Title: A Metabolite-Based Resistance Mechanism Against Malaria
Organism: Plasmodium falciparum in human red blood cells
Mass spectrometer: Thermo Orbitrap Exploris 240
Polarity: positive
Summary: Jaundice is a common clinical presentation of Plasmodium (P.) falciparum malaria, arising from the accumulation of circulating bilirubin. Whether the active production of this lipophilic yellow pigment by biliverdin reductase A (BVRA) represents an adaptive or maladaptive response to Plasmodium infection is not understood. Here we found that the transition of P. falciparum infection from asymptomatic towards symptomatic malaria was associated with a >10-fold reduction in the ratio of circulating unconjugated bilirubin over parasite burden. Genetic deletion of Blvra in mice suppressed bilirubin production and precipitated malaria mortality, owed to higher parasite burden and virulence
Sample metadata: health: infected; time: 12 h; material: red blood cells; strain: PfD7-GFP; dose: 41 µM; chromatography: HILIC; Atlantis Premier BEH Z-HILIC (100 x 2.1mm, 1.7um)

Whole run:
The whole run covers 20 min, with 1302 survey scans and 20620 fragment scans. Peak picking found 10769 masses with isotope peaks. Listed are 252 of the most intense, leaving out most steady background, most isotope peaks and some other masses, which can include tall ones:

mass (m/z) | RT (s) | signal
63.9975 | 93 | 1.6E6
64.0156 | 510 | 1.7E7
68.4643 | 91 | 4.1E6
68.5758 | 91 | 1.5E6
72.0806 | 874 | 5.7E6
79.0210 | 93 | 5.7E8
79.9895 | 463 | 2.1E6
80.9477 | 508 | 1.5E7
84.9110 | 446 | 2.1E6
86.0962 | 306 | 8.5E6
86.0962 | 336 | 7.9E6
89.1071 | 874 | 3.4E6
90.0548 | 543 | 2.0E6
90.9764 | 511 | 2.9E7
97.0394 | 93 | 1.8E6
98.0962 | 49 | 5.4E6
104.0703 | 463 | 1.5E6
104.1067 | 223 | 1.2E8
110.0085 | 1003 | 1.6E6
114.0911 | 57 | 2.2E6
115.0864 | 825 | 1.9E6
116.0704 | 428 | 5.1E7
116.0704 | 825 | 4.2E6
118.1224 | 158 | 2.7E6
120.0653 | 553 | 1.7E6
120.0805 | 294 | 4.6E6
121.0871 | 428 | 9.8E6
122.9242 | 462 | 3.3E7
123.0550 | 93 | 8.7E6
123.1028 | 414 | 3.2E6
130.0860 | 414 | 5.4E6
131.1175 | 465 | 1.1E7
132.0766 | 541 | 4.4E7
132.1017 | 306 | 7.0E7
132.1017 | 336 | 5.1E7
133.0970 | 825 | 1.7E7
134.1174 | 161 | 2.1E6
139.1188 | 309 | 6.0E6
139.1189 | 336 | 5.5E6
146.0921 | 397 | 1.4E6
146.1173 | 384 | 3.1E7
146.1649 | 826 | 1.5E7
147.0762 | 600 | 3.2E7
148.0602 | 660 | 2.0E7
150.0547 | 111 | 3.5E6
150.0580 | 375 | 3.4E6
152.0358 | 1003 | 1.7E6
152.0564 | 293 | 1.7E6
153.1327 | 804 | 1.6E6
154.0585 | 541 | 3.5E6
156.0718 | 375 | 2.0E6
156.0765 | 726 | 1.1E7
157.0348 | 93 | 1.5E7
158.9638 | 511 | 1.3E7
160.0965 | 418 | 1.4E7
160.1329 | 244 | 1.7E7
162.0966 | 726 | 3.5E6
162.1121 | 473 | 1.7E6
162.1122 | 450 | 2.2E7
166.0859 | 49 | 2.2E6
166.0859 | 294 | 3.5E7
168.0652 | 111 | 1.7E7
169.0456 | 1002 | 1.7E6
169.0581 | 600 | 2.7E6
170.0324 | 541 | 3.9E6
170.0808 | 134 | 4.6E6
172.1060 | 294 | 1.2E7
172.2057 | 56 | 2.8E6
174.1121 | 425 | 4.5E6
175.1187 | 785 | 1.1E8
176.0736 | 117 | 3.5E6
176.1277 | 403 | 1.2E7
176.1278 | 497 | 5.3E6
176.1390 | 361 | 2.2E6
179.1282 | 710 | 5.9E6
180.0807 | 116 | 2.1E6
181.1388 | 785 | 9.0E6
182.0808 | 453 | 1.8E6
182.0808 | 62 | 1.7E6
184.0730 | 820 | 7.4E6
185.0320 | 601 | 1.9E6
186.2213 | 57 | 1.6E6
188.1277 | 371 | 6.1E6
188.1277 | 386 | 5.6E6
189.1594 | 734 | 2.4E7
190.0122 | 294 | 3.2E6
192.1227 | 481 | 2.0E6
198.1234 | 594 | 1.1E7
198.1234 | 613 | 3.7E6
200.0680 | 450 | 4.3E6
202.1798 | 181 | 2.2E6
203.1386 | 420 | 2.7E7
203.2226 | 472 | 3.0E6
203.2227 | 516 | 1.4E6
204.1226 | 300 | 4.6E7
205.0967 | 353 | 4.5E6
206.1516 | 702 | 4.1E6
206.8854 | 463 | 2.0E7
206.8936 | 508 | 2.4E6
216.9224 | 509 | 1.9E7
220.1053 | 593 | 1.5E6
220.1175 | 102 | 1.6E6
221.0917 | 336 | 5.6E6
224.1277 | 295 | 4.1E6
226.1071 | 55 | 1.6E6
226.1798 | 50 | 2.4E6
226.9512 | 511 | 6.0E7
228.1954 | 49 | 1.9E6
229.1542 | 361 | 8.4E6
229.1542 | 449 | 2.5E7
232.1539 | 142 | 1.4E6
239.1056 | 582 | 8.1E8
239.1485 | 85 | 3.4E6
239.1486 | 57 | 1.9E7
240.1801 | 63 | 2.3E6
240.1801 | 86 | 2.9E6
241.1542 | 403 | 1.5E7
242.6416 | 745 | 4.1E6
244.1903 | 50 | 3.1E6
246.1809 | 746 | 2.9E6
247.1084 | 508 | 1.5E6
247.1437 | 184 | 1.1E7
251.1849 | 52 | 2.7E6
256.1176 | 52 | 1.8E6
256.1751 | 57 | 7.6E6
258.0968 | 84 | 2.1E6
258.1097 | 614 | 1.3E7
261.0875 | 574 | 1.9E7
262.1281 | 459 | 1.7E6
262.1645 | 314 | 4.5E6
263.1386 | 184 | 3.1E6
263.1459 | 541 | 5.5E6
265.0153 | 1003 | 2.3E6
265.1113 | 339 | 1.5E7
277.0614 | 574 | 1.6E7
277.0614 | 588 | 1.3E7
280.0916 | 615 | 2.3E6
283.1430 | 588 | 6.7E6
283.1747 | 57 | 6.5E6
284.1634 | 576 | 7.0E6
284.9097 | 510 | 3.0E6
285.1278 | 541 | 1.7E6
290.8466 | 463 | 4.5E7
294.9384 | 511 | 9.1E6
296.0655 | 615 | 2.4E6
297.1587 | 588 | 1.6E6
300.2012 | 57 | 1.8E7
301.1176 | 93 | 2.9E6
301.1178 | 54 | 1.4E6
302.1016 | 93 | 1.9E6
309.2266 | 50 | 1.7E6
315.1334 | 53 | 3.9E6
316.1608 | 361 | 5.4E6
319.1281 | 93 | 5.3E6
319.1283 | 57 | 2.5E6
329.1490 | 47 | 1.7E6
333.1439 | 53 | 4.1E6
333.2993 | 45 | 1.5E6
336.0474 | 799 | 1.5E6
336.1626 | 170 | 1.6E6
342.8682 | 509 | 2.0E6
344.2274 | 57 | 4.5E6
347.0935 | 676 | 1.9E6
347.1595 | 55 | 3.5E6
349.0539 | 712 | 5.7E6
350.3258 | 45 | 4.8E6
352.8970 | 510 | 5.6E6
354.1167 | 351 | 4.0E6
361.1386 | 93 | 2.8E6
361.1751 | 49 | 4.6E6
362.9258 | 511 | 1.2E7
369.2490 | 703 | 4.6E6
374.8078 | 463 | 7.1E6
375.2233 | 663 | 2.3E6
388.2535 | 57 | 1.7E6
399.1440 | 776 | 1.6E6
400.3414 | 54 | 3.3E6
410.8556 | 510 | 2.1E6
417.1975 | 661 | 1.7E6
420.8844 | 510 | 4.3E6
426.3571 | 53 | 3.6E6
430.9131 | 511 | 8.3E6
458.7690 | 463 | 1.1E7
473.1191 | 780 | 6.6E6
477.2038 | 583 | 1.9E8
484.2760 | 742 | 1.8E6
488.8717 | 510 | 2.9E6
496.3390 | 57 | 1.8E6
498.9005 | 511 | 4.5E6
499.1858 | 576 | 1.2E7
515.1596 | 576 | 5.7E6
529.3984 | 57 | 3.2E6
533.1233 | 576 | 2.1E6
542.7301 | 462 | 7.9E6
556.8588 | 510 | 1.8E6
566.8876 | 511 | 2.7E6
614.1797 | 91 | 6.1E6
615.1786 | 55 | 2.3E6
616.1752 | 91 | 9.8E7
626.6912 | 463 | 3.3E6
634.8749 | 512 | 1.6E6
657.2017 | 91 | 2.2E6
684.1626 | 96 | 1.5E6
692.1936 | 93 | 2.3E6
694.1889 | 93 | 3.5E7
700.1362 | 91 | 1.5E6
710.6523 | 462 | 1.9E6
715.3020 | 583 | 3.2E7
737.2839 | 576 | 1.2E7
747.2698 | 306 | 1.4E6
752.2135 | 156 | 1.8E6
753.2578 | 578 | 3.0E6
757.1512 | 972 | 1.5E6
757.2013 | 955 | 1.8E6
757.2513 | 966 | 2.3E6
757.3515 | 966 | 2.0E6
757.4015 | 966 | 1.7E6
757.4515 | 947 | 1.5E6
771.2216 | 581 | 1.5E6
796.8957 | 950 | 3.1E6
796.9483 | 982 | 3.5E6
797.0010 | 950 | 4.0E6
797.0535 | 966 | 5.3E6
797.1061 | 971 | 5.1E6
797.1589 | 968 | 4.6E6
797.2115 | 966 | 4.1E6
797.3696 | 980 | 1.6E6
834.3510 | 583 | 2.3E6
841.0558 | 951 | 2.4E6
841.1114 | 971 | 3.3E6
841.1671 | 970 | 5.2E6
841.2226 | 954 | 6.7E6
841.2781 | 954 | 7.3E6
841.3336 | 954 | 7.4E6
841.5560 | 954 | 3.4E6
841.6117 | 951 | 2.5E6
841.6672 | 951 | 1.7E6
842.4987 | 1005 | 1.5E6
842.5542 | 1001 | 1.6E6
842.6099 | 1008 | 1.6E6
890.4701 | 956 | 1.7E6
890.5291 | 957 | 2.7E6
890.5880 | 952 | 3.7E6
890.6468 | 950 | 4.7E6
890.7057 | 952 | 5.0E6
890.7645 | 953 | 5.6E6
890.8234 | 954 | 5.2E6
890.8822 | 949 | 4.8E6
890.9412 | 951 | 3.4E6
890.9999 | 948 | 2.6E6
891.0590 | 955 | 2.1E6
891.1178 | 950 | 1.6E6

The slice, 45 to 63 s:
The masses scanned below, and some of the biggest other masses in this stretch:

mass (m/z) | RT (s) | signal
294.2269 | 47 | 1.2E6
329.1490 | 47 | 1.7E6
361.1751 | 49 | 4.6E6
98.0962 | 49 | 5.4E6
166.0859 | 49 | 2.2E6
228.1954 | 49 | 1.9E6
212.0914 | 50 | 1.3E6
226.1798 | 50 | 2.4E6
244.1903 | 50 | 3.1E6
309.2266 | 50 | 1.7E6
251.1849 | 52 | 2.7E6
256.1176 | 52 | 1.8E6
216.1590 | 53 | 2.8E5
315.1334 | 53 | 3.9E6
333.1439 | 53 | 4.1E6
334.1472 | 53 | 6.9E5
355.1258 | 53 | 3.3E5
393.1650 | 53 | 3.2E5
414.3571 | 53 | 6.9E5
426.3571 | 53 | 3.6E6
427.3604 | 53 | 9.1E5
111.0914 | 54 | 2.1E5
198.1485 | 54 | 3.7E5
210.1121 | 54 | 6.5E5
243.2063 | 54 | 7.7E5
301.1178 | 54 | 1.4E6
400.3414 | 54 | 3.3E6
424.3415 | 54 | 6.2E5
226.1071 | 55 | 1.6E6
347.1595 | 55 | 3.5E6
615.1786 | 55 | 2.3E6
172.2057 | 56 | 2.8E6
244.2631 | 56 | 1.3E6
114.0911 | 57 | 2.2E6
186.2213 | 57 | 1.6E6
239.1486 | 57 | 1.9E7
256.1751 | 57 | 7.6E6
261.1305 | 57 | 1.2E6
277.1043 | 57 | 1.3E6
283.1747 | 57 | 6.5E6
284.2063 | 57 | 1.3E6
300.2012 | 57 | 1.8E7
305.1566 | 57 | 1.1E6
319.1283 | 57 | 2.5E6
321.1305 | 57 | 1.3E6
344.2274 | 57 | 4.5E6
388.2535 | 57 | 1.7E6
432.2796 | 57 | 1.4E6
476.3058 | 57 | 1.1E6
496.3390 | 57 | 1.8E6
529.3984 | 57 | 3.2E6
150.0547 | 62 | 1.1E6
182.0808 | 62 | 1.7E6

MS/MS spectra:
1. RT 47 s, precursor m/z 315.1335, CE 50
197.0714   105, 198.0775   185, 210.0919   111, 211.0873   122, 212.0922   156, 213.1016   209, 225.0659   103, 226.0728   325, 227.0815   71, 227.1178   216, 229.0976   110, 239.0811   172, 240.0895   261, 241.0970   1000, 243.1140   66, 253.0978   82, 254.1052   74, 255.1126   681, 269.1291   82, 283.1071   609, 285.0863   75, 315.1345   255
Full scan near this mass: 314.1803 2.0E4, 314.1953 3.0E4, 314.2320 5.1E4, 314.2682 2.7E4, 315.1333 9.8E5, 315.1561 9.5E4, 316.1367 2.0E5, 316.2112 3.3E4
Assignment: Composition C17H19N2O4+; not identified further.
Peak formulas, by exact mass: 197.0714 = C12H9N2O+ | 210.0919 = C14H12NO+ | 211.0873 = C13H11N2O+ | 212.0922 = C10H14NO4+ | 213.1016 = C13H13N2O+ | 225.0659 = C13H9N2O2+ (loss of C4H10O2) | 226.0728 = C13H10N2O2+• | 227.0815 = C13H11N2O2+ (loss of C4H8O2) | 227.1178 = C14H15N2O+ (loss of C3H4O3) | 229.0976 = C13H13N2O2+ (loss of C4H6O2) | 239.0811 = C14H11N2O2+ (loss of C3H8O2) | 240.0895 = C14H12N2O2+• | 241.0970 = C14H13N2O2+ (loss of C3H6O2) | 253.0978 = C15H13N2O2+ (loss of C2H6O2) | 255.1126 = C15H15N2O2+ (loss of C2H4O2) | 269.1291 = C16H17N2O2+ (loss of CH2O2) | 283.1071 = C16H15N2O3+ (loss of CH4O) | 285.0863 = C15H13N2O4+ (loss of C2H6) | 315.1345 = precursor

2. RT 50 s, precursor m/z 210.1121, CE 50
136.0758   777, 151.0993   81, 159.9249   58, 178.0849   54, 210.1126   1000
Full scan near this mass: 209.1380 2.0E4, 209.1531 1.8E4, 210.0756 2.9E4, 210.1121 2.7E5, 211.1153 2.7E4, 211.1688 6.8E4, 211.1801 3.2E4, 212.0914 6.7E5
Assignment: Composition C11H16NO3+; not identified further.
Peak formulas, by exact mass: 136.0758 = C8H10NO+ (loss of C3H6O2) | 151.0993 = C9H13NO+• | 210.1126 = precursor

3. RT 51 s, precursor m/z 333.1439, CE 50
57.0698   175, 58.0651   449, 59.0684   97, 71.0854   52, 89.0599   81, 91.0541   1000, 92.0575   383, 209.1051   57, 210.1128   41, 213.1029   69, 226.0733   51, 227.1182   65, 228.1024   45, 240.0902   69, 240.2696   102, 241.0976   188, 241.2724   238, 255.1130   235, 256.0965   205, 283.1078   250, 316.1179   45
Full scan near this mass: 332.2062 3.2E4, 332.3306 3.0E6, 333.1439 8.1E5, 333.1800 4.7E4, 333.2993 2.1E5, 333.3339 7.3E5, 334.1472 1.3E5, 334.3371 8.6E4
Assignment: Composition C17H21N2O5+; not identified further. Another ion of the same compound would help confirm this.
Peak formulas, by exact mass: 57.0698 = C4H9+ | 58.0651 = C3H8N+ | 71.0854 = C5H11+ | 91.0541 = C7H7+ | 210.1128 = C11H16NO3+ | 213.1029 = C13H13N2O+ | 227.1182 = C14H15N2O+ | 228.1024 = C14H14NO2+ | 241.0976 = C14H13N2O2+ (loss of C3H8O3) | 255.1130 = C15H15N2O2+ (loss of C2H6O3) | 256.0965 = C15H14NO3+ (loss of C2H7NO2) | 283.1078 = C16H15N2O3+ | 316.1179 = C17H18NO5+ (loss of NH3)

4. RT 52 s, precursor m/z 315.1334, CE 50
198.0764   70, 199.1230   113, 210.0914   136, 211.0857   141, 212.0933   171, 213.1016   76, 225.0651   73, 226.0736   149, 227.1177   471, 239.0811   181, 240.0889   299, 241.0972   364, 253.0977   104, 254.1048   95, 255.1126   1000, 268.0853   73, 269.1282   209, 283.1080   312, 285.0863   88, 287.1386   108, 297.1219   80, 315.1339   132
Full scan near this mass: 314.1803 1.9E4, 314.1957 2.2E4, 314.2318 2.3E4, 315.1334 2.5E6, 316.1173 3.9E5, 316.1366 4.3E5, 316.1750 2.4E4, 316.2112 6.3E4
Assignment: Comes out with scan 3, and the two masses fit one molecule, C17H20N2O5, as [M+H]+ there and [M+H-H2O]+ here. So this ion is probably C17H19N2O4+.
Peak formulas, by exact mass: 198.0764 = C9H12NO4+ | 199.1230 = C13H15N2+ | 210.0914 = C14H12NO+ | 211.0857 = C13H11N2O+ | 212.0933 = C13H12N2O+• | 213.1016 = C13H13N2O+ | 225.0651 = C13H9N2O2+ (loss of C4H10O2) | 226.0736 = C13H10N2O2+• | 227.1177 = C14H15N2O+ (loss of C3H4O3) | 239.0811 = C14H11N2O2+ (loss of C3H8O2) | 240.0889 = C14H12N2O2+• | 241.0972 = C14H13N2O2+ (loss of C3H6O2) | 253.0977 = C15H13N2O2+ (loss of C2H6O2) | 255.1126 = C15H15N2O2+ (loss of C2H4O2) | 269.1282 = C16H17N2O2+ (loss of CH2O2) | 283.1080 = C16H15N2O3+ (loss of CH4O) | 285.0863 = C15H13N2O4+ (loss of C2H6) | 287.1386 = C16H19N2O3+ (loss of CO) | 315.1339 = precursor

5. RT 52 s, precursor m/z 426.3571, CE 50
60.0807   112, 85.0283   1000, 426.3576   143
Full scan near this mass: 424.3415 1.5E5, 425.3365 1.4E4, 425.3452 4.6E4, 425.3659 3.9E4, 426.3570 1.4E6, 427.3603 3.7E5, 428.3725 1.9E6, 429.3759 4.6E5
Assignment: Composition C25H48NO4+; not identified further.
Peak formulas, by exact mass: 60.0807 = C3H10N+ | 85.0283 = C4H5O2+ | 426.3576 = precursor

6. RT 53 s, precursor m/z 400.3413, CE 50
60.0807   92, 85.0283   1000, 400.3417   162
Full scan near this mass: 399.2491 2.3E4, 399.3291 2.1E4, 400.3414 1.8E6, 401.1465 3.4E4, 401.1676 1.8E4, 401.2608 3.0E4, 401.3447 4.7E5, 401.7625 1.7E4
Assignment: Composition C23H46NO4+; not identified further.
Peak formulas, by exact mass: 60.0807 = C3H10N+ | 85.0283 = C4H5O2+ | 400.3417 = precursor

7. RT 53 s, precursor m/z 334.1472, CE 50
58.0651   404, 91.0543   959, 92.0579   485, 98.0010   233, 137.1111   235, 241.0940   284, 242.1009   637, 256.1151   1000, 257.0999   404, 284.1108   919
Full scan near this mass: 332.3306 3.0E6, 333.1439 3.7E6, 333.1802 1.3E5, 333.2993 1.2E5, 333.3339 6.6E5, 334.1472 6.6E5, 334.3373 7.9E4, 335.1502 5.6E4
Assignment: Tentative composition C17H21N2O5+. What was isolated is the M+1 isotope of that ion.

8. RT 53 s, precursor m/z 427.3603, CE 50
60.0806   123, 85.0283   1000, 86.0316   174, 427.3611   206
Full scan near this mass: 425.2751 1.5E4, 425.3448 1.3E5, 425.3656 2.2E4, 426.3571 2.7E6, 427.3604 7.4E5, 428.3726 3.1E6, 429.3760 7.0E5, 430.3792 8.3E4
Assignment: Composition C25H48NO4+; not identified further. What was isolated is the M+1 isotope of that ion.

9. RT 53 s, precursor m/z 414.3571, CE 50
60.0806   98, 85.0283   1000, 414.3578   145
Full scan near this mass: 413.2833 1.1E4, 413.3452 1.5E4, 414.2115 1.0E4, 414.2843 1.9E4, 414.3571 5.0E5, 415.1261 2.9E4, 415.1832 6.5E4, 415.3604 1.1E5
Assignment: Composition C24H48NO4+; not identified further.
Peak formulas, by exact mass: 60.0806 = C3H10N+ | 85.0283 = C4H5O2+ | 414.3578 = precursor

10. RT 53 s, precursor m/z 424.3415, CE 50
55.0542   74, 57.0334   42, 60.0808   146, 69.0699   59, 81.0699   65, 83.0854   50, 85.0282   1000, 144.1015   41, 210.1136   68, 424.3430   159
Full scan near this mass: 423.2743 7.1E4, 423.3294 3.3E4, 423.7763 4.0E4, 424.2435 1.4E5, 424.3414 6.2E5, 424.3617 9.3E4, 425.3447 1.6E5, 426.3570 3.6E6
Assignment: Composition C25H46NO4+; not identified further.
Peak formulas, by exact mass: 55.0542 = C4H7+ | 57.0334 = C3H5O+ | 60.0808 = C3H10N+ | 69.0699 = C5H9+ | 81.0699 = C6H9+ | 83.0854 = C6H11+ | 85.0282 = C4H5O2+ | 144.1015 = C7H14NO2+ | 424.3430 = precursor

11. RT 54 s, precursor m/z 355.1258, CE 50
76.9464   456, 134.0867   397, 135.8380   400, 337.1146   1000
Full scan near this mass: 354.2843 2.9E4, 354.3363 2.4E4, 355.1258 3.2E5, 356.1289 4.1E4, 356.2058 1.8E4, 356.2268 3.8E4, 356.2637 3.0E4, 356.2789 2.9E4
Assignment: Elutes with scan 3, and together they fit one molecule, C17H20N2O5, as [M+H]+ there and [M+Na]+ here. That would make the ion C17H20N2NaO5+.

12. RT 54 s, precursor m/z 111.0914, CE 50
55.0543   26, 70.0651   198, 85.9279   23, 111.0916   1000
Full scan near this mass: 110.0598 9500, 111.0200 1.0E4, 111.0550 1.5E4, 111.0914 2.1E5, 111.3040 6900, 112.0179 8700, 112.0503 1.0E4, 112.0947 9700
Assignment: Composition C6H11N2+; not identified further.
Peak formulas, by exact mass: 55.0543 = C4H7+ (loss of C2H4N2) | 70.0651 = C4H8N+ (loss of C2H3N) | 111.0916 = precursor

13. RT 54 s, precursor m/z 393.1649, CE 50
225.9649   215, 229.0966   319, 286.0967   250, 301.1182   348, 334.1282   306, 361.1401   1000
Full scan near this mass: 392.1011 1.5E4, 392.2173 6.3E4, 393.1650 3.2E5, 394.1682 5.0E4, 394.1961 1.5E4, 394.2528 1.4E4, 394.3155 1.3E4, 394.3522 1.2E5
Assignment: Tentative composition C19H25N2O7+.
Peak formulas, by exact mass: 229.0966 = C13H13N2O2+ | 301.1182 = C16H17N2O4+ (loss of C3H8O3) | 334.1282 = C17H20NO6+ (loss of C2H5NO) | 361.1401 = C18H21N2O6+ (loss of CH4O)

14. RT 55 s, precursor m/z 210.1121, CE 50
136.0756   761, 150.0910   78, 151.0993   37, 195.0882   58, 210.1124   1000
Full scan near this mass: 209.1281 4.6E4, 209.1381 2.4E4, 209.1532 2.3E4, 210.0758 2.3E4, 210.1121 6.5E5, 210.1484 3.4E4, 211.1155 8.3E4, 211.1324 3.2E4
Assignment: C11H16NO3+; most likely C11H15NO3 as [M+H]+. No structure assigned.
Ranked candidates for C11H15NO3 [M+H]+: methyl 2-[4-(dimethylamino)phenyl]-2-hydroxyacetate, COC(=O)C(O)c1ccc(N(C)C)cc1, p=0.10 | something else, p=0.90
Peak formulas, by exact mass: 136.0756 = C8H10NO+ (loss of C3H6O2) | 150.0910 = C9H12NO+ (loss of C2H4O2) | 210.1124 = precursor

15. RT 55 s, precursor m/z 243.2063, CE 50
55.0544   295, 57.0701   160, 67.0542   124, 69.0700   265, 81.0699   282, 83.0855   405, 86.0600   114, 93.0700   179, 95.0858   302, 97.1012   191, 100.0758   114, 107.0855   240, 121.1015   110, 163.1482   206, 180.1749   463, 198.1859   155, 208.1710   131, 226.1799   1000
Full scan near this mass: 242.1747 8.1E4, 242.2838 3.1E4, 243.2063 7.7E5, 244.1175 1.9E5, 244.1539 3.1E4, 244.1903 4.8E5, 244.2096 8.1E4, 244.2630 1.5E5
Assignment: C13H27N2O2+; most likely C13H26N2O2 as [M+H]+. No structure assigned.
Ranked candidates for C13H26N2O2 [M+H]+: tridecanediamide, NC(=O)CCCCCCCCCCCC(N)=O, p=0.39 | something else, p=0.61
Peak formulas, by exact mass: 55.0544 = C4H7+ | 57.0701 = C4H9+ | 67.0542 = C5H7+ | 69.0700 = C5H9+ | 81.0699 = C6H9+ | 83.0855 = C6H11+ | 86.0600 = C4H8NO+ | 93.0700 = C7H9+ | 95.0858 = C7H11+ | 97.1012 = C7H13+ | 100.0758 = C5H10NO+ | 107.0855 = C8H11+ | 121.1015 = C9H13+ | 163.1482 = C12H19+ | 180.1749 = C12H22N+ (loss of CH5NO2) | 198.1859 = C12H24NO+ (loss of CH3NO) | 226.1799 = C13H24NO2+ (loss of NH3)

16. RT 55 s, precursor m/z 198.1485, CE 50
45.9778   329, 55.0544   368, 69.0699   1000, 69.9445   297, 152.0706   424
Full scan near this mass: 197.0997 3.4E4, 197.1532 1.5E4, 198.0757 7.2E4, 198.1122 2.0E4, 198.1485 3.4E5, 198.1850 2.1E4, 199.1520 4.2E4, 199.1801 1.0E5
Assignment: Composition C11H20NO2+; not identified further.
Peak formulas, by exact mass: 55.0544 = C4H7+ | 69.0699 = C5H9+

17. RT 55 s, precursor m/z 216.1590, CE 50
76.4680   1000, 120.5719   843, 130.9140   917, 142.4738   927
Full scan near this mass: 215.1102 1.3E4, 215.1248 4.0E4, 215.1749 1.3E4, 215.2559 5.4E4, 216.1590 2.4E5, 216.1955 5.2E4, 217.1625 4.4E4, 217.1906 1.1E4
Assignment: Tentative composition C11H22NO3+. A better scan would help confirm this. Much of the strong signal is not assigned to this ion.

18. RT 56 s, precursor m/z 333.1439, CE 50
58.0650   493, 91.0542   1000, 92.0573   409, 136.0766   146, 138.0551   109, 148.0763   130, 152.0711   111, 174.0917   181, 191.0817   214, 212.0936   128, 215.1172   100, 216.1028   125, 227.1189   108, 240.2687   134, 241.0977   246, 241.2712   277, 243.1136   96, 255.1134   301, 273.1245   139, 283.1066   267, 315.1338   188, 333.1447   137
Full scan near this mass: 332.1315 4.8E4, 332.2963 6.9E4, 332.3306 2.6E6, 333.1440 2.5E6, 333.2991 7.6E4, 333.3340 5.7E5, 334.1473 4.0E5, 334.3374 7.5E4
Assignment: Tentative composition C17H21N2O5+.
Peak formulas, by exact mass: 58.0650 = C3H8N+ | 91.0542 = C7H7+ | 136.0766 = C8H10NO+ | 138.0551 = C7H8NO2+ | 148.0763 = C9H10NO+ | 152.0711 = C8H10NO2+ | 174.0917 = C11H12NO+ | 191.0817 = C10H11N2O2+ | 212.0936 = C13H12N2O+• | 215.1172 = C13H15N2O+ | 241.0977 = C14H13N2O2+ (loss of C3H8O3) | 243.1136 = C14H15N2O2+ (loss of C3H6O3) | 255.1134 = C15H15N2O2+ (loss of C2H6O3) | 283.1066 = C16H15N2O3+ | 315.1338 = C17H19N2O4+ (loss of H2O) | 333.1447 = precursor

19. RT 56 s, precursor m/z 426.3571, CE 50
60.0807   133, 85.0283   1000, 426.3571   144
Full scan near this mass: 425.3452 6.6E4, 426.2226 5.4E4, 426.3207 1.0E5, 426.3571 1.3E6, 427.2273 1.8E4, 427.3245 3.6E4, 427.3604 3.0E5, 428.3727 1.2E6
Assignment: Composition C25H48NO4+; not identified further.
Peak formulas, by exact mass: 60.0807 = C3H10N+ | 85.0283 = C4H5O2+ | 426.3571 = precursor

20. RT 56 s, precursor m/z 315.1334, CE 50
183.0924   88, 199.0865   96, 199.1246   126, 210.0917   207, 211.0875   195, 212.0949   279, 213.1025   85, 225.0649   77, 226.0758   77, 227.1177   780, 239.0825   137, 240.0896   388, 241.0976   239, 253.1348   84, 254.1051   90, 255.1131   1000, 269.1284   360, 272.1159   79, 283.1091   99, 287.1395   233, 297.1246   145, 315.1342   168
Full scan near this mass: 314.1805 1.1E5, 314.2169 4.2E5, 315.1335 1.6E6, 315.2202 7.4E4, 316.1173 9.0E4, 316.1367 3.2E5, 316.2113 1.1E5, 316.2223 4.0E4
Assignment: Comes out with scan 3, and the two masses fit one molecule, C17H20N2O5, as [M+H]+ there and [M+H-H2O]+ here. So this ion is probably C17H19N2O4+.
Peak formulas, by exact mass: 183.0924 = C12H11N2+ | 199.0865 = C12H11N2O+ | 210.0917 = C14H12NO+ | 212.0949 = C13H12N2O+• | 213.1025 = C13H13N2O+ | 225.0649 = C13H9N2O2+ (loss of C4H10O2) | 227.1177 = C14H15N2O+ (loss of C3H4O3) | 240.0896 = C14H12N2O2+• | 241.0976 = C14H13N2O2+ (loss of C3H6O2) | 255.1131 = C15H15N2O2+ (loss of C2H4O2) | 269.1284 = C16H17N2O2+ (loss of CH2O2) | 287.1395 = C16H19N2O3+ (loss of CO) | 315.1342 = precursor

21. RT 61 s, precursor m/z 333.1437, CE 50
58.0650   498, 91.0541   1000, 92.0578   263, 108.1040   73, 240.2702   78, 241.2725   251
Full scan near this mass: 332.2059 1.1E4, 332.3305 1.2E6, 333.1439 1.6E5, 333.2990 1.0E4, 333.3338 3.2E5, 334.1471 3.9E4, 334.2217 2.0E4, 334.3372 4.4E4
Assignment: Tentative composition C17H21N2O5+. Another ion of the same compound would help confirm this. The spectrum may be mixed.
Peak formulas, by exact mass: 58.0650 = C3H8N+ | 91.0541 = C7H7+

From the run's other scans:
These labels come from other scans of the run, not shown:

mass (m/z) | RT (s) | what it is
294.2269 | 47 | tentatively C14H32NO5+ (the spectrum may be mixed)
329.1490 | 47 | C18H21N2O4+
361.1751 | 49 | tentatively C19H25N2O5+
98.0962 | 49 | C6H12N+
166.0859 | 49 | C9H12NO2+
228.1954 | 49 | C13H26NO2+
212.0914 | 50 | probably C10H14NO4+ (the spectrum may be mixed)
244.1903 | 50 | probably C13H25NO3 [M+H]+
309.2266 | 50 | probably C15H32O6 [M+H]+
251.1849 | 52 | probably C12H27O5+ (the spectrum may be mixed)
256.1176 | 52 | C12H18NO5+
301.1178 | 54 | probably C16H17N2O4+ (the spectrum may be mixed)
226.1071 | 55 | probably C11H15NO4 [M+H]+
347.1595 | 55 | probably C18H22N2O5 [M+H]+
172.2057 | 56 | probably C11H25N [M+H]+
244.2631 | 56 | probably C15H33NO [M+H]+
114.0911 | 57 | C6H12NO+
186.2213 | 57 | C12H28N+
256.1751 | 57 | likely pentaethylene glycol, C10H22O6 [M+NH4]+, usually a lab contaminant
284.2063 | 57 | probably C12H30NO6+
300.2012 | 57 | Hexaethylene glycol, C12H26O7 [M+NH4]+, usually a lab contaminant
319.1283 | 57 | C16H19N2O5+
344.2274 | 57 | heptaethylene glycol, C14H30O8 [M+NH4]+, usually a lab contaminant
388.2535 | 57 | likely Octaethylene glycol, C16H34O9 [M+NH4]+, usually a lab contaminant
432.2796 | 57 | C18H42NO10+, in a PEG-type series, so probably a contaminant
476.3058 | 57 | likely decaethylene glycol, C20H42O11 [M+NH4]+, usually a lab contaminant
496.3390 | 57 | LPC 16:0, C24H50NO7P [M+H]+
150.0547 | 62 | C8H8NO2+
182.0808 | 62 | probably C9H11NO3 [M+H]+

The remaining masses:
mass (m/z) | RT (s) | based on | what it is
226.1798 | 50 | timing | probably [M+H-H2O]+ of the molecule that gives 244.1903 (C13H25NO3)
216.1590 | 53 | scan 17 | tentatively C11H22NO3+ (the spectrum may be mixed)
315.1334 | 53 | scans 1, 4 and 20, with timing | probably [M+H-H2O]+ of the molecule that gives 333.1439 (C17H20N2O5)
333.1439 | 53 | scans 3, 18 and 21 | probably C17H21N2O5+, which with 355.1258 and 315.1334 fits [M+H]+ of C17H20N2O5
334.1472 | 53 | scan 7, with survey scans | probably an isotope peak of 333.1439
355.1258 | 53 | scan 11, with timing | probably [M+Na]+ of the molecule that gives 333.1439 (C17H20N2O5)
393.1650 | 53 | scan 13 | tentatively C19H25N2O7+
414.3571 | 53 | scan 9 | C24H48NO4+
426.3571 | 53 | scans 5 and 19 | C25H48NO4+
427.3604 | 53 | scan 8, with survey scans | probably an isotope peak of 426.3571
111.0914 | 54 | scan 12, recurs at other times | C6H11N2+ (perhaps background, or a peak's tail)
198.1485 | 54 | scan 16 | C11H20NO2+
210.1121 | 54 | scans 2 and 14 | probably C11H15NO3 [M+H]+
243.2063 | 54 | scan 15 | probably C13H26N2O2 [M+H]+
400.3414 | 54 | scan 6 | C23H46NO4+
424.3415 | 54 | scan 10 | C25H46NO4+
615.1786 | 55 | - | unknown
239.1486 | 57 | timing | probably [M+H]+ of the molecule that gives 256.1751 (likely pentaethylene glycol), usually a lab contaminant
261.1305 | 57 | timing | probably [M+Na]+ of the molecule that gives 256.1751 (likely pentaethylene glycol), usually a lab contaminant
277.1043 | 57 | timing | probably [M+K]+ of the molecule that gives 256.1751 (likely pentaethylene glycol), usually a lab contaminant
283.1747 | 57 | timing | probably [M+H]+ of the molecule that gives 300.2012 (Hexaethylene glycol), usually a lab contaminant
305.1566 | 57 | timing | probably [M+Na]+ of the molecule that gives 300.2012 (Hexaethylene glycol), usually a lab contaminant
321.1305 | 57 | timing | probably [M+K]+ of the molecule that gives 300.2012 (Hexaethylene glycol), usually a lab contaminant
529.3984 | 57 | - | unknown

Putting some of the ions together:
- At 50 s, 2 masses probably come from one molecule, C13H25NO3: 244.1903 [M+H]+ and 226.1798 [M+H-H2O]+.
- At 53 s, 3 masses probably come from one molecule, C17H20N2O5: 333.1439 [M+H]+, 355.1258 [M+Na]+ and 315.1334 [M+H-H2O]+.
- At 57 s, 4 masses probably come from one molecule, Hexaethylene glycol (C12H26O7), usually a lab contaminant: 300.2012 [M+NH4]+, 283.1747 [M+H]+, 305.1566 [M+Na]+ and 321.1305 [M+K]+.
- At 57 s, 4 masses probably come from one molecule, likely pentaethylene glycol (C10H22O6), usually a lab contaminant: 256.1751 [M+NH4]+, 239.1486 [M+H]+, 261.1305 [M+Na]+ and 277.1043 [M+K]+.